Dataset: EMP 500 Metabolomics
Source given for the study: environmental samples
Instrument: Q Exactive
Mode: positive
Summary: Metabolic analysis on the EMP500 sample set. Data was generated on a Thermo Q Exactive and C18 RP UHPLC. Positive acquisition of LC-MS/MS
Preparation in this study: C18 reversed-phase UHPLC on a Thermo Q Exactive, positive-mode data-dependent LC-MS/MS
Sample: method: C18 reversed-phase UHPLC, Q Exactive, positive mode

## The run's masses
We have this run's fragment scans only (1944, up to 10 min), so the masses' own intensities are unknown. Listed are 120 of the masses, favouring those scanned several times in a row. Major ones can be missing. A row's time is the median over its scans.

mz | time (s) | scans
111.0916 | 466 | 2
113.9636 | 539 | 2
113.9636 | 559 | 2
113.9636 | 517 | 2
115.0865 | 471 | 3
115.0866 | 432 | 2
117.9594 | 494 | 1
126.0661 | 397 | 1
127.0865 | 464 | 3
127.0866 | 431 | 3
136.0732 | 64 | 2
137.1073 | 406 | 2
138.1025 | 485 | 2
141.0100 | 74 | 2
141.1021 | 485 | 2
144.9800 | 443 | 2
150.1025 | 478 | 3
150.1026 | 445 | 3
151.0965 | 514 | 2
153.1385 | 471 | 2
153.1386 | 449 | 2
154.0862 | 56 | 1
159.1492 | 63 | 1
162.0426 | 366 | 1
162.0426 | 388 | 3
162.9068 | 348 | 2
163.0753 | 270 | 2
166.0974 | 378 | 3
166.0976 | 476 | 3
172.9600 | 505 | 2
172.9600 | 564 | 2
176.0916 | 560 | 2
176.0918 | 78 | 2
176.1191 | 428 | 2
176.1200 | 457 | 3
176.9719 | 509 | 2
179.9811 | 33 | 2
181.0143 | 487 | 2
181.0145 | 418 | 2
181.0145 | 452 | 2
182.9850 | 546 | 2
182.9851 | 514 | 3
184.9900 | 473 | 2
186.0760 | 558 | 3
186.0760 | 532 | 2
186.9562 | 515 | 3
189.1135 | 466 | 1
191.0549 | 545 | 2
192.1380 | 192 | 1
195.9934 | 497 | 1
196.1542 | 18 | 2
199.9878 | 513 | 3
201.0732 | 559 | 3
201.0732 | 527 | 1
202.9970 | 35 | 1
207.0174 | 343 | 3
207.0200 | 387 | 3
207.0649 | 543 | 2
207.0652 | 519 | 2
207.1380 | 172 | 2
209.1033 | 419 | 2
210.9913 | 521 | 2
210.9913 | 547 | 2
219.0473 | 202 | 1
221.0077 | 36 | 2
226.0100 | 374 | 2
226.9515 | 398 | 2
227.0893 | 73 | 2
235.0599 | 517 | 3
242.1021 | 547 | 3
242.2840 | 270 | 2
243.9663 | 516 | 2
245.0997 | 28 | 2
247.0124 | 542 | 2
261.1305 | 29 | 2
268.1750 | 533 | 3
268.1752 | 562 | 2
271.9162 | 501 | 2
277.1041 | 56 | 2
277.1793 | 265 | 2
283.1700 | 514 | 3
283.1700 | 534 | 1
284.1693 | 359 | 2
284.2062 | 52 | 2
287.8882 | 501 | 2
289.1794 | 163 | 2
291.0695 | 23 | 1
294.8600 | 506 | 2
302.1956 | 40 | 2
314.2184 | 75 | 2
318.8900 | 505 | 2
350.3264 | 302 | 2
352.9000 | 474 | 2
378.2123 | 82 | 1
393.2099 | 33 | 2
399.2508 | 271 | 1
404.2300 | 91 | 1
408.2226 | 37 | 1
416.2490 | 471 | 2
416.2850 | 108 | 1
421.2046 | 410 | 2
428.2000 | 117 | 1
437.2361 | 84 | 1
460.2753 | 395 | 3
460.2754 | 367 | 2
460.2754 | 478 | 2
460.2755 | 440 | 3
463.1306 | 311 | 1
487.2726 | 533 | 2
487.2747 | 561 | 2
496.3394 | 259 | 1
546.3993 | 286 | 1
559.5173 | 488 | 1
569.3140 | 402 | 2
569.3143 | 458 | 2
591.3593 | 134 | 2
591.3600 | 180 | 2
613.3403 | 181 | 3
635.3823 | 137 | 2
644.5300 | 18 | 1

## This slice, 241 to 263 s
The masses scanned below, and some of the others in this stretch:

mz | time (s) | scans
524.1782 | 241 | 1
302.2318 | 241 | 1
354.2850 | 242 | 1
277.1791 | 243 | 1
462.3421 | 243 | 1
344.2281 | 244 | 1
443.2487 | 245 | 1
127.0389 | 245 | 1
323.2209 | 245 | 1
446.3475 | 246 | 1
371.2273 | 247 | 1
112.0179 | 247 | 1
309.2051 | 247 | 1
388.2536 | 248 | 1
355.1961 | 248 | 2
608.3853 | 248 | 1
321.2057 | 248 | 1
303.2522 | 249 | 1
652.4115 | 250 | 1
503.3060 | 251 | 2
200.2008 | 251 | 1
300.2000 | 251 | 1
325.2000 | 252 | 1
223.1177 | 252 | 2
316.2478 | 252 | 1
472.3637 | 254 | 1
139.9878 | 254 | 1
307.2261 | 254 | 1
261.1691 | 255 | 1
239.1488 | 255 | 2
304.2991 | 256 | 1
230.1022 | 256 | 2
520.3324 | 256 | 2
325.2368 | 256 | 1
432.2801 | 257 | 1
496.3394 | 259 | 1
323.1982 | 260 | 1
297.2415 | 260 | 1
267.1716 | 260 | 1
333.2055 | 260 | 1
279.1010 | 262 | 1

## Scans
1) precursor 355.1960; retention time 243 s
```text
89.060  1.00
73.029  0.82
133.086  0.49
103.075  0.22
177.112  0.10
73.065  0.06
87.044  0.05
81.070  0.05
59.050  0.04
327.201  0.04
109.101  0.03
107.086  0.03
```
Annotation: Ion C15H31O9+, likely [M+H]+ of C15H30O9; structure open. Estimated probability 0.88.
Possible structures for C15H30O9 [M+H]+ (probability):
O=COCCOCCOCCOCCOCCOCCOCCO (in silico), p=0.13
O=C(O)CCOCCOCCOCCOCCOCCOCCO, p=0.04
other, p=0.83
Assigned peaks:
m/z 59.050 C3H7O+
m/z 73.029 C3H5O2+
m/z 73.065 C4H9O+
m/z 81.070 C6H9+
m/z 87.044 C4H7O2+
m/z 89.060 C4H9O2+
m/z 103.075 C5H11O2+
m/z 177.112 C8H17O4+
m/z 327.201 C14H31O8+ (loss of CO)

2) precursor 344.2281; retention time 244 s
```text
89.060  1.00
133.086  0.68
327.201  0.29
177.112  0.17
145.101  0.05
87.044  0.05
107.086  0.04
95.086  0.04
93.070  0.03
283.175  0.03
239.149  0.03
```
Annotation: heptaethylene glycol, OCCOCCOCCOCCOCCOCCOCCO; C14H30O8, [M+NH4]+. No standard was run. Estimated probability 0.94. Class: Organooxygen compounds.
Possible structures for C14H30O8 [M+NH4]+ (probability):
heptaethylene glycol, OCCOCCOCCOCCOCCOCCOCCO, p=0.94
other, p=0.06
Assigned peaks:
m/z 87.044 C4H7O2+
m/z 89.060 C4H9O2+ (*CCOCCO)
m/z 107.086 C8H11+
m/z 145.101 C11H13+
m/z 177.112 C8H17O4+ (*CCOCCOCCOCCO)
m/z 327.201 C14H31O8+ (loss of NH3)

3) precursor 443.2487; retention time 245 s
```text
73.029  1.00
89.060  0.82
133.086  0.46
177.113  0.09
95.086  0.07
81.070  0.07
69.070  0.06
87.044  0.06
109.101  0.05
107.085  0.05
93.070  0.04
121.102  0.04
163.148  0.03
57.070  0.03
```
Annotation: Ion C19H39O11+, likely [M+H]+ of C19H38O11; structure open. Estimated probability 0.74.
Possible structures for C19H38O11 [M+H]+ (probability):
O=COCCOCCOCCOCCOCCOCCOCCOCCOCCO (in silico), p=0.17
O=C(O)CCOCCOCCOCCOCCOCCOCCOCCOCCO, p=0.05
other, p=0.78
Assigned peaks:
m/z 69.070 C5H9+
m/z 73.029 C3H5O2+
m/z 81.070 C6H9+
m/z 87.044 C4H7O2+
m/z 89.060 C4H9O2+
m/z 93.070 C7H9+
m/z 95.086 C7H11+
m/z 107.085 C8H11+
m/z 109.101 C8H13+
m/z 177.113 C8H17O4+

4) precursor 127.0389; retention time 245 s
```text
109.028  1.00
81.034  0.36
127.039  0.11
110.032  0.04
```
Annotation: Composition C6H7O3+; not identified further. Estimated probability 1.00.
Assigned peaks:
m/z 81.034 C5H5O+ (loss of CH2O2)
m/z 109.028 C6H5O2+ (loss of H2O)
m/z 127.039 precursor

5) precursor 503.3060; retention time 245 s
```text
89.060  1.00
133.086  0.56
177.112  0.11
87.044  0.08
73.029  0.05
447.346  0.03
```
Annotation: [M+H]+, C22H46O12, C(COCCO)OCCOCCOCCOCCOCCOCCOCCOCCOCCO, undecaethylene glycol [level 2]. Class: Organooxygen compounds.
Assigned peaks:
m/z 87.044 C4H7O2+
m/z 89.060 C4H9O2+ (*CCOCCO)
m/z 177.112 C8H17O4+ (*CCOCCOCCOCCO)

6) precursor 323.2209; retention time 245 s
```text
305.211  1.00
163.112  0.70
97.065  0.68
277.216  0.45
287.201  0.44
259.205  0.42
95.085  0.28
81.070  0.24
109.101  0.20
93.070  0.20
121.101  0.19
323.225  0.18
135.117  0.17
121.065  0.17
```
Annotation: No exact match. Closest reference: FA 18:2;O3 ([M+H-2H2O]+ 293.2111), shifted by +30.0106 (+CH2O). That gives C19H31O4+. Treat the relationship as a lead only.
Assigned peaks:
m/z 81.070 C6H9+
m/z 93.070 C7H9+
m/z 95.085 C7H11+
m/z 97.065 C6H9O+
m/z 109.101 C8H13+
m/z 121.065 C8H9O+
m/z 121.101 C9H13+
m/z 135.117 C10H15+
m/z 163.112 C11H15O+
m/z 259.205 C18H27O+ (loss of CH2O2 + H2O)
m/z 277.216 C18H29O2+ (loss of CH2O2)
m/z 287.201 C19H27O2+ (loss of 2 H2O)
m/z 305.211 C19H29O3+ (loss of H2O)
m/z 323.225 precursor

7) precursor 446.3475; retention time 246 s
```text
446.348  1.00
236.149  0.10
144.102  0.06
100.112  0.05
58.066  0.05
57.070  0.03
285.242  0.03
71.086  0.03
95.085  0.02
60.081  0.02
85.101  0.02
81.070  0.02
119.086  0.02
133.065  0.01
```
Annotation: Lipid: LDGTS 14:0 (C24H47NO6, [M+H]+). Branching and the place of the chain on the backbone are not determined.
Assigned peaks:
m/z 57.070 C4H9+
m/z 58.066 C3H8N+
m/z 71.086 C5H11+
m/z 81.070 C6H9+
m/z 85.101 C6H13+
m/z 95.085 C7H11+
m/z 100.112 C6H14N+
m/z 119.086 C9H11+
m/z 133.065 C9H9O+
m/z 144.102 C7H14NO2+
m/z 236.149 C10H22NO5+
m/z 285.242 C17H33O3+
m/z 446.348 precursor

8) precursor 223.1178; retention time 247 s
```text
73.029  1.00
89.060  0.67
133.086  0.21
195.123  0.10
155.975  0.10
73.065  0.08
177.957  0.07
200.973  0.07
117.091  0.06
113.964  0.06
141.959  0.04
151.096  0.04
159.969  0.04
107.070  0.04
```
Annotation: Tentatively 2-[2-[2-(2-hydroxyethoxy)ethoxy]ethoxy]ethyl formate, O=COCCOCCOCCOCCO (C9H18O6, [M+H]+). Estimated probability 0.50. Class: Carboxylic acids and derivatives.
Possible structures for C9H18O6 [M+H]+ (probability):
2-[2-[2-(2-hydroxyethoxy)ethoxy]ethoxy]ethyl formate, O=COCCOCCOCCOCCO, p=0.50
other, p=0.50
Assigned peaks:
m/z 73.029 C3H5O2+
m/z 73.065 C4H9O+
m/z 89.060 C4H9O2+
m/z 117.091 C6H13O2+
m/z 151.096 C6H15O4+ (loss of C3H4O2)
m/z 195.123 C8H19O5+ (loss of CO)

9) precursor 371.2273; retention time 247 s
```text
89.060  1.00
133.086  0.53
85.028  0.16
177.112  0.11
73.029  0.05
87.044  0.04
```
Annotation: Composition C16H35O9+; not identified further. Estimated probability 0.99. Class: Organooxygen compounds.
Assigned peaks:
m/z 73.029 C3H5O2+
m/z 85.028 C4H5O2+
m/z 87.044 C4H7O2+
m/z 89.060 C4H9O2+
m/z 177.112 C8H17O4+

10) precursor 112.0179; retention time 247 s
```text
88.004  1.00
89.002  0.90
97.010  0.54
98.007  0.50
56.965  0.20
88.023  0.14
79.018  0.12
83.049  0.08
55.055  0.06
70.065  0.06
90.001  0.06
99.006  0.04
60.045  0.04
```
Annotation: Unknown.

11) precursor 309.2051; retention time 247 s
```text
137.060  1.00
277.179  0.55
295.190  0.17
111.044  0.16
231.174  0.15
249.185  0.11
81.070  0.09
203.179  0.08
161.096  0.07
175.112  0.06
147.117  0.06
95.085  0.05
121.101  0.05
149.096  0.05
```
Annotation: Ion C18H29O4+, likely [M+H]+ of C18H28O4; structure open. Estimated probability 0.80.
Assigned peaks:
m/z 81.070 C6H9+
m/z 95.085 C7H11+
m/z 111.044 C6H7O2+
m/z 121.101 C9H13+
m/z 137.060 C8H9O2+
m/z 147.117 C11H15+
m/z 149.096 C10H13O+
m/z 161.096 C11H13O+
m/z 175.112 C12H15O+
m/z 203.179 C15H23+
m/z 231.174 C16H23O+ (loss of C2H6O3)
m/z 249.185 C16H25O2+ (loss of C2H4O2)
m/z 277.179 C17H25O3+ (loss of CH4O)
m/z 295.190 C17H27O4+ (loss of CH2)

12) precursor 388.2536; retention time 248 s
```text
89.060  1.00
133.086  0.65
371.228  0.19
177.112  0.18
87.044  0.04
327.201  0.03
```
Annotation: Octaethylene glycol, OCCOCCOCCOCCOCCOCCOCCOCCO; C16H34O9, [M+NH4]+. No standard was run. Estimated probability 0.90. Class: Organooxygen compounds.
Possible structures for C16H34O9 [M+NH4]+ (probability):
Octaethylene glycol, OCCOCCOCCOCCOCCOCCOCCOCCO, p=0.90
other, p=0.10
Assigned peaks:
m/z 87.044 C4H7O2+
m/z 89.060 C4H9O2+ (*CCOCCO)
m/z 177.112 C8H17O4+ (*CCOCCOCCOCCO)
m/z 371.228 C16H35O9+ (loss of NH3)

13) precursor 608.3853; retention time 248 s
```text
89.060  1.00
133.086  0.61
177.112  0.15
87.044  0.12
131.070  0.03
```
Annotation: Level 3: C26H54O14 | [M+NH4]+ | HO-PEG13-OH or isomer | OCCOCCOCCOCCOCCOCCOCCOCCOCCOCCOCCOCCOCCO.
Assigned peaks:
m/z 87.044 C4H7O2+
m/z 89.060 C4H9O2+
m/z 177.112 C8H17O4+

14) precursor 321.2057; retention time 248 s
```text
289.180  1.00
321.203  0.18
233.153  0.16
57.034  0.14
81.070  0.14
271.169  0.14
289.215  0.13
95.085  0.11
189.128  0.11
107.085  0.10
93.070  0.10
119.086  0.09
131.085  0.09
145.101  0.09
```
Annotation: Ion C19H29O4+, likely [M+H]+ of C19H28O4; structure open. Estimated probability 0.85.
Assigned peaks:
m/z 57.034 C3H5O+
m/z 81.070 C6H9+
m/z 93.070 C7H9+
m/z 95.085 C7H11+
m/z 107.085 C8H11+
m/z 119.086 C9H11+
m/z 131.085 C10H11+
m/z 145.101 C11H13+
m/z 189.128 C13H17O+
m/z 233.153 C15H21O2+ (loss of C4H8O2)
m/z 271.169 C18H23O2+
m/z 289.180 C18H25O3+ (loss of CH4O)
m/z 321.203 precursor

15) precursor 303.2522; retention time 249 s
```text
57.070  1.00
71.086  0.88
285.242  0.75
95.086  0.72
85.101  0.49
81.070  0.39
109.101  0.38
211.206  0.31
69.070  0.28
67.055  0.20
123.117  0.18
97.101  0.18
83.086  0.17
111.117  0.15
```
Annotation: Lipid MG 14:0 (C17H34O4, [M+H]+), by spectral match. Branching and the place of the chain on the backbone are not determined. Compound class: monoacylglycerol.
Assigned peaks:
m/z 57.070 C4H9+
m/z 67.055 C5H7+
m/z 69.070 C5H9+
m/z 71.086 C5H11+
m/z 81.070 C6H9+
m/z 83.086 C6H11+
m/z 85.101 C6H13+
m/z 95.086 C7H11+
m/z 97.101 C7H13+
m/z 109.101 C8H13+
m/z 111.117 C8H15+
m/z 123.117 C9H15+
m/z 211.206 C14H27O+ (loss of C3H8O3)
m/z 285.242 C17H33O3+ (loss of H2O)

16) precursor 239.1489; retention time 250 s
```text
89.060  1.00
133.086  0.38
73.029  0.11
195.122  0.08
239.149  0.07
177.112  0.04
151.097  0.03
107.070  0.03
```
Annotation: Composition C10H23O6+; not identified further. Estimated probability 1.00. Class: Organooxygen compounds. May be an in-source fragment.
Assigned peaks:
m/z 73.029 C3H5O2+
m/z 89.060 C4H9O2+
m/z 195.122 C8H19O5+ (loss of C2H4O)
m/z 239.149 precursor

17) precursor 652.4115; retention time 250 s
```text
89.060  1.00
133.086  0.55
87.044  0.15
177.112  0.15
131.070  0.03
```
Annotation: C28H58O15, [M+NH4]+: HO-PEG14-OH or an isomer (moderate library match). OCCOCCOCCOCCOCCOCCOCCOCCOCCOCCOCCOCCOCCOCCO.
Assigned peaks:
m/z 87.044 C4H7O2+
m/z 89.060 C4H9O2+
m/z 131.070 C6H11O3+
m/z 177.112 C8H17O4+

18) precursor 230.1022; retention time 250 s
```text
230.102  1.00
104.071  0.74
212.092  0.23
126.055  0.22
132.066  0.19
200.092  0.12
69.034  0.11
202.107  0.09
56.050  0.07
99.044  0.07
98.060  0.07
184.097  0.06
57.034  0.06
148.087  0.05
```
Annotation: Composition C10H16NO5+; not identified further. Estimated probability 0.99.
Assigned peaks:
m/z 56.050 C3H6N+
m/z 57.034 C3H5O+
m/z 69.034 C4H5O+
m/z 98.060 C5H8NO+
m/z 99.044 C5H7O2+
m/z 104.071 C4H10NO2+
m/z 126.055 C6H8NO2+
m/z 132.066 C5H10NO3+ (loss of C5H6O2)
m/z 184.097 C9H14NO3+ (loss of CH2O2)
m/z 200.092 C9H14NO4+ (loss of CH2O)
m/z 202.107 C9H16NO4+ (loss of CO)
m/z 212.092 C10H14NO4+ (loss of H2O)
m/z 230.102 precursor

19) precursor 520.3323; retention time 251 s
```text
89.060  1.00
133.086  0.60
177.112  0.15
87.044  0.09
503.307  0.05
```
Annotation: Putatively undecaethylene glycol (C22H46O12, [M+NH4]+): OCCOCCOCCOCCOCCOCCOCCOCCOCCOCCOCCO Stereochemistry is not determined. (Organic oxygen compounds > Organooxygen compounds).
Assigned peaks:
m/z 87.044 C4H7O2+
m/z 89.060 C4H9O2+ (*CCOCCO)
m/z 177.112 C8H17O4+ (*CCOCCOCCOCCO)
m/z 503.307 C22H47O12+ (loss of NH3)

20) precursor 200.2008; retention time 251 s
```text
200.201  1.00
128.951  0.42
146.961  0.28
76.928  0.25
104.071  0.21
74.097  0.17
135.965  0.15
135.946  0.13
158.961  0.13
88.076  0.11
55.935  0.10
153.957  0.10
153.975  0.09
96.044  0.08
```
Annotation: Ion C12H26NO+, likely [M+H]+ of C12H25NO; structure open. Much of the strong signal is not assigned to this ion.

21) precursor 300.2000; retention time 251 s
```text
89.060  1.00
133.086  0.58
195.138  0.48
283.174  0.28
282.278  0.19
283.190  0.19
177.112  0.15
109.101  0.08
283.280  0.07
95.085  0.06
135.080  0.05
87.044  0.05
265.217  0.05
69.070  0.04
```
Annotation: Losses from the precursor: NH3 to 283.174. Low-mass fragments fit 109.101 C8H13+, 95.085 C7H11+, 89.060 C4H9O2+.

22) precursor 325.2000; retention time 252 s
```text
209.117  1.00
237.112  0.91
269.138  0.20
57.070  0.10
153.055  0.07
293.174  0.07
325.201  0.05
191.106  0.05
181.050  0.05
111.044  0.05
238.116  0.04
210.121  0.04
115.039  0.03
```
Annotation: Ion C18H29O5+, likely [M+H]+ of C18H28O5; structure open. Estimated probability 0.84.
Assigned peaks:
m/z 57.070 C4H9+
m/z 111.044 C6H7O2+
m/z 153.055 C8H9O3+
m/z 181.050 C9H9O4+
m/z 191.106 C12H15O2+
m/z 209.117 C12H17O3+
m/z 237.112 C13H17O4+ (loss of C5H12O)
m/z 269.138 C14H21O5+ (loss of C4H8)
m/z 293.174 C17H25O4+ (loss of CH4O)
m/z 325.201 precursor

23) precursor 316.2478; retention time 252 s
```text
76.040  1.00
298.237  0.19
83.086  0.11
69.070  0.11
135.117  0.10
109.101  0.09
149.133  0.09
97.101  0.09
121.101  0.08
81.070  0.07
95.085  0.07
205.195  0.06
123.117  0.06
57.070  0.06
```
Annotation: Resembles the [M+H]+ spectrum of 3-hydroxyhexadecanoyl glycine (CCCCCCCCCCCCCC(O)CC(=O)NCC(=O)O, m/z 330.2639); the precursor differs by -CH2. So [M+H]+ of C17H33NO4. Suggests one CH2 fewer (demethylated form or lower homolog).
Assigned peaks:
m/z 57.070 C4H9+
m/z 69.070 C5H9+
m/z 76.040 C2H6NO2+
m/z 81.070 C6H9+
m/z 83.086 C6H11+
m/z 95.085 C7H11+
m/z 97.101 C7H13+
m/z 109.101 C8H13+
m/z 121.101 C9H13+
m/z 123.117 C9H15+
m/z 135.117 C10H15+
m/z 149.133 C11H17+
m/z 205.195 C15H25+
m/z 298.237 C17H32NO3+ (loss of H2O)

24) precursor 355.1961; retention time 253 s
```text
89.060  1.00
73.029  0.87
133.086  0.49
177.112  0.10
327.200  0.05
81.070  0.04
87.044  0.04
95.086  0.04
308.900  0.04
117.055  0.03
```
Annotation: Ion C15H31O9+, likely [M+H]+ of C15H30O9; structure open. Estimated probability 0.98. Class: Carboxylic acids and derivatives.
Possible structures for C15H30O9 [M+H]+ (probability):
O=COCCOCCOCCOCCOCCOCCOCCO (in silico), p=0.22
other, p=0.78
Assigned peaks:
m/z 73.029 C3H5O2+
m/z 81.070 C6H9+
m/z 89.060 C4H9O2+
m/z 177.112 C8H17O4+

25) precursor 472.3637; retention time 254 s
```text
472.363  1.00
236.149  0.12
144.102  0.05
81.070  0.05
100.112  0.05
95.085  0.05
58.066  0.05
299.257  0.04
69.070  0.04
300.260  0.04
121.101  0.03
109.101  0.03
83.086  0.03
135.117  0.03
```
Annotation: Fragments are those of a lyso-DGTS or lyso-DGTA betaine lipid. Mass fits LDGTS 16:1, C26H49NO6, as [M+H]+.
Assigned peaks:
m/z 58.066 C3H8N+
m/z 69.070 C5H9+
m/z 81.070 C6H9+
m/z 83.086 C6H11+
m/z 95.085 C7H11+
m/z 100.112 C6H14N+
m/z 109.101 C8H13+
m/z 121.101 C9H13+
m/z 135.117 C10H15+
m/z 144.102 C7H14NO2+
m/z 236.149 C10H22NO5+
m/z 299.257 C18H35O3+
m/z 472.363 precursor

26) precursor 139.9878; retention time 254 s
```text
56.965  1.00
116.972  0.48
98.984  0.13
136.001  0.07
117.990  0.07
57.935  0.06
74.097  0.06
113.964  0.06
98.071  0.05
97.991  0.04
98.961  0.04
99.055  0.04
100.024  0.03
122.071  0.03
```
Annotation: Reads as inorganic or metal-containing ion. Estimated probability 0.80.

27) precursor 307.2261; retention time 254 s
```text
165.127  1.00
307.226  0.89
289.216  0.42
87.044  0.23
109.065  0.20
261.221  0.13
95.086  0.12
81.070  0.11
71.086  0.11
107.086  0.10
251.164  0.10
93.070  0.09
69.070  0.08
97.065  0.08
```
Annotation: Composition C19H31O3+; not identified further. Estimated probability 1.00.
Assigned peaks:
m/z 69.070 C5H9+
m/z 71.086 C5H11+
m/z 81.070 C6H9+
m/z 87.044 C4H7O2+
m/z 93.070 C7H9+
m/z 95.086 C7H11+
m/z 97.065 C6H9O+
m/z 107.086 C8H11+
m/z 109.065 C7H9O+
m/z 165.127 C11H17O+
m/z 251.164 C15H23O3+ (loss of C4H8)
m/z 261.221 C18H29O+ (loss of CH2O2)
m/z 289.216 C19H29O2+ (loss of H2O)
m/z 307.226 precursor

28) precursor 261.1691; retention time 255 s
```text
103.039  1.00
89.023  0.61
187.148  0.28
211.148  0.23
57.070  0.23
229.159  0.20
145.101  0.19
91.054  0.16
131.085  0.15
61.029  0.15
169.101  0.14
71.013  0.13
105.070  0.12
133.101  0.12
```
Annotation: Tentative composition C13H25O5+. Another ion of the same compound would help confirm this. Estimated probability 0.81.
Assigned peaks:
m/z 57.070 C4H9+
m/z 61.029 C2H5O2+
m/z 71.013 C3H3O2+
m/z 89.023 C3H5O3+
m/z 91.054 C7H7+
m/z 103.039 C4H7O3+
m/z 105.070 C8H9+
m/z 131.085 C10H11+
m/z 145.101 C11H13+

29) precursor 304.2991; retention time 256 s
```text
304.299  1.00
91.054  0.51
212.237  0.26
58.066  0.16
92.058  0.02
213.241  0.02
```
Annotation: [M]+ of C21H38N; probably Benzododecinium, CCCCCCCCCCCC[N+](C)(C)Cc1ccccc1 or a near isomer. Estimated probability 0.70. Class: Benzene and substituted derivatives.
Assigned peaks:
m/z 58.066 C3H8N+
m/z 91.054 C7H7+
m/z 212.237 C14H30N+ (loss of C7H8)
m/z 304.299 precursor

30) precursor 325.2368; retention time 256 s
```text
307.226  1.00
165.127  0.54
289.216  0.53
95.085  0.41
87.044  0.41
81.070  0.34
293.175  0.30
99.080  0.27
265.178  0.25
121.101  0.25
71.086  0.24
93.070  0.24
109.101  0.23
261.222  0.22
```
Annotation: Composition C19H33O4+; not identified further. Estimated probability 1.00.
Assigned peaks:
m/z 71.086 C5H11+
m/z 81.070 C6H9+
m/z 87.044 C4H7O2+
m/z 93.070 C7H9+
m/z 95.085 C7H11+
m/z 99.080 C6H11O+
m/z 109.101 C8H13+
m/z 121.101 C9H13+
m/z 165.127 C11H17O+
m/z 261.222 C18H29O+ (loss of CH2O2 + H2O)
m/z 289.216 C19H29O2+ (loss of 2 H2O)
m/z 307.226 C19H31O3+ (loss of H2O)

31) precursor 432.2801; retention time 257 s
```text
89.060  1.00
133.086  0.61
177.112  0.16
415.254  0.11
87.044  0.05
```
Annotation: Likely Nonaethylene glycol, OCCOCCOCCOCCOCCOCCOCCOCCOCCO (C18H38O10, [M+NH4]+). Estimated probability 0.88. Class: Organooxygen compounds.
Possible structures for C18H38O10 [M+NH4]+ (probability):
Nonaethylene glycol, OCCOCCOCCOCCOCCOCCOCCOCCOCCO, p=0.88
other, p=0.12
Assigned peaks:
m/z 87.044 C4H7O2+
m/z 89.060 C4H9O2+ (*CCOCCO)
m/z 177.112 C8H17O4+ (*CCOCCOCCOCCO)
m/z 415.254 C18H39O10+ (loss of NH3)

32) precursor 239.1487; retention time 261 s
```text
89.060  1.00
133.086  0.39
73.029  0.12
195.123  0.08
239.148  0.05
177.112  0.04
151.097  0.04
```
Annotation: Likely pentaethylene glycol, OCCOCCOCCOCCOCCO (C10H22O6, [M+H]+). Estimated probability 0.88. Class: Organooxygen compounds.
Possible structures for C10H22O6 [M+H]+ (probability):
pentaethylene glycol, OCCOCCOCCOCCOCCO, p=0.88
other, p=0.12
Assigned peaks:
m/z 73.029 C3H5O2+
m/z 89.060 C4H9O2+ (*CCOCCO)
m/z 177.112 C8H17O4+ (*CCOCCOCCOCCO)
m/z 195.123 C8H19O5+ (loss of C2H4O)
m/z 239.148 precursor

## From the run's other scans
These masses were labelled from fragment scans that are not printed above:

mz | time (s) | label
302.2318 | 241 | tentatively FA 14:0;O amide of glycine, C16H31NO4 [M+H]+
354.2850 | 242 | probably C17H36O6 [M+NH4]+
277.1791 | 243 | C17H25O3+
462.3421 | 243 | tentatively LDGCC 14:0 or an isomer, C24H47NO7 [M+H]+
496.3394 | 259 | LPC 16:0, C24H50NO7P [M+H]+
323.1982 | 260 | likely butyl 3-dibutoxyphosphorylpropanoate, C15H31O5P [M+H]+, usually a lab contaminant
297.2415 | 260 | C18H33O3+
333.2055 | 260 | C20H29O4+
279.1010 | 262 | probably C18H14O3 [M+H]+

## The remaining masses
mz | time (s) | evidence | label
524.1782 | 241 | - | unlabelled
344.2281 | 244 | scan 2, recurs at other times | heptaethylene glycol, C14H30O8 [M+NH4]+, usually a lab contaminant (perhaps background, or a peak's tail)
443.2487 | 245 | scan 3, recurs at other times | probably C19H38O11 [M+H]+ (perhaps background, or a peak's tail)
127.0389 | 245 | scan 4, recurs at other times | C6H7O3+ (perhaps background, or a peak's tail)
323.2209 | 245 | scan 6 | C19H31O4+
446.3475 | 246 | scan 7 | LDGTS 14:0, C24H47NO6 [M+H]+
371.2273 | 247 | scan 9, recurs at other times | C16H35O9+ (perhaps background, or a peak's tail)
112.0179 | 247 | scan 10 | unlabelled
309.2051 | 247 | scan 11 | probably C18H28O4 [M+H]+
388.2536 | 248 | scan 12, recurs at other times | Octaethylene glycol, C16H34O9 [M+NH4]+, usually a lab contaminant (perhaps background, or a peak's tail)
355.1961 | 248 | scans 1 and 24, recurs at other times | probably C15H30O9 [M+H]+ (perhaps background, or a peak's tail)
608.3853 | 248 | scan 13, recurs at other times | tentatively HO-PEG13-OH or an isomer, C26H54O14 [M+NH4]+, usually a lab contaminant (perhaps background, or a peak's tail)
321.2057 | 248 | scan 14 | probably C19H28O4 [M+H]+
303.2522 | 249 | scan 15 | putatively MG 14:0, C17H34O4 [M+H]+
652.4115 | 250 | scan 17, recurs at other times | tentatively HO-PEG14-OH or an isomer, C28H58O15 [M+NH4]+, usually a lab contaminant (perhaps background, or a peak's tail)
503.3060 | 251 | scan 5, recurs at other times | putatively undecaethylene glycol, C22H46O12 [M+H]+, usually a lab contaminant (perhaps background, or a peak's tail)
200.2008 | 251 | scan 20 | probably C12H25NO [M+H]+ (the spectrum may be mixed)
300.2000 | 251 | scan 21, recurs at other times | unlabelled (perhaps background, or a peak's tail)
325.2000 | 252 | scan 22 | probably C18H28O5 [M+H]+
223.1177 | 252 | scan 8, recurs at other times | tentatively 2-[2-[2-(2-hydroxyethoxy)ethoxy]ethoxy]ethyl formate, C9H18O6 [M+H]+, usually a lab contaminant (perhaps background, or a peak's tail)
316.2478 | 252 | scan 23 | probably C17H33NO4 [M+H]+
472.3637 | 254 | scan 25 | LDGTS 16:1, C26H49NO6 [M+H]+
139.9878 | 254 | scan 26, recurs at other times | probably an inorganic or metal-containing ion (perhaps background, or a peak's tail)
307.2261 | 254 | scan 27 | C19H31O3+
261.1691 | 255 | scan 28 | tentatively C13H25O5+
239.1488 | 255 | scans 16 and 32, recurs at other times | likely pentaethylene glycol, C10H22O6 [M+H]+, usually a lab contaminant (perhaps background, or a peak's tail)
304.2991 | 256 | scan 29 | likely Benzododecinium or an isomer, C21H38N [M]+, usually a lab contaminant
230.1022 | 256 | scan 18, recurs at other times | C10H16NO5+ (perhaps background, or a peak's tail)
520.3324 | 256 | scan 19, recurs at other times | putatively undecaethylene glycol, C22H46O12 [M+NH4]+, usually a lab contaminant (perhaps background, or a peak's tail)
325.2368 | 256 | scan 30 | C19H33O4+
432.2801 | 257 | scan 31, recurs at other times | likely Nonaethylene glycol, C18H38O10 [M+NH4]+, usually a lab contaminant (perhaps background, or a peak's tail)
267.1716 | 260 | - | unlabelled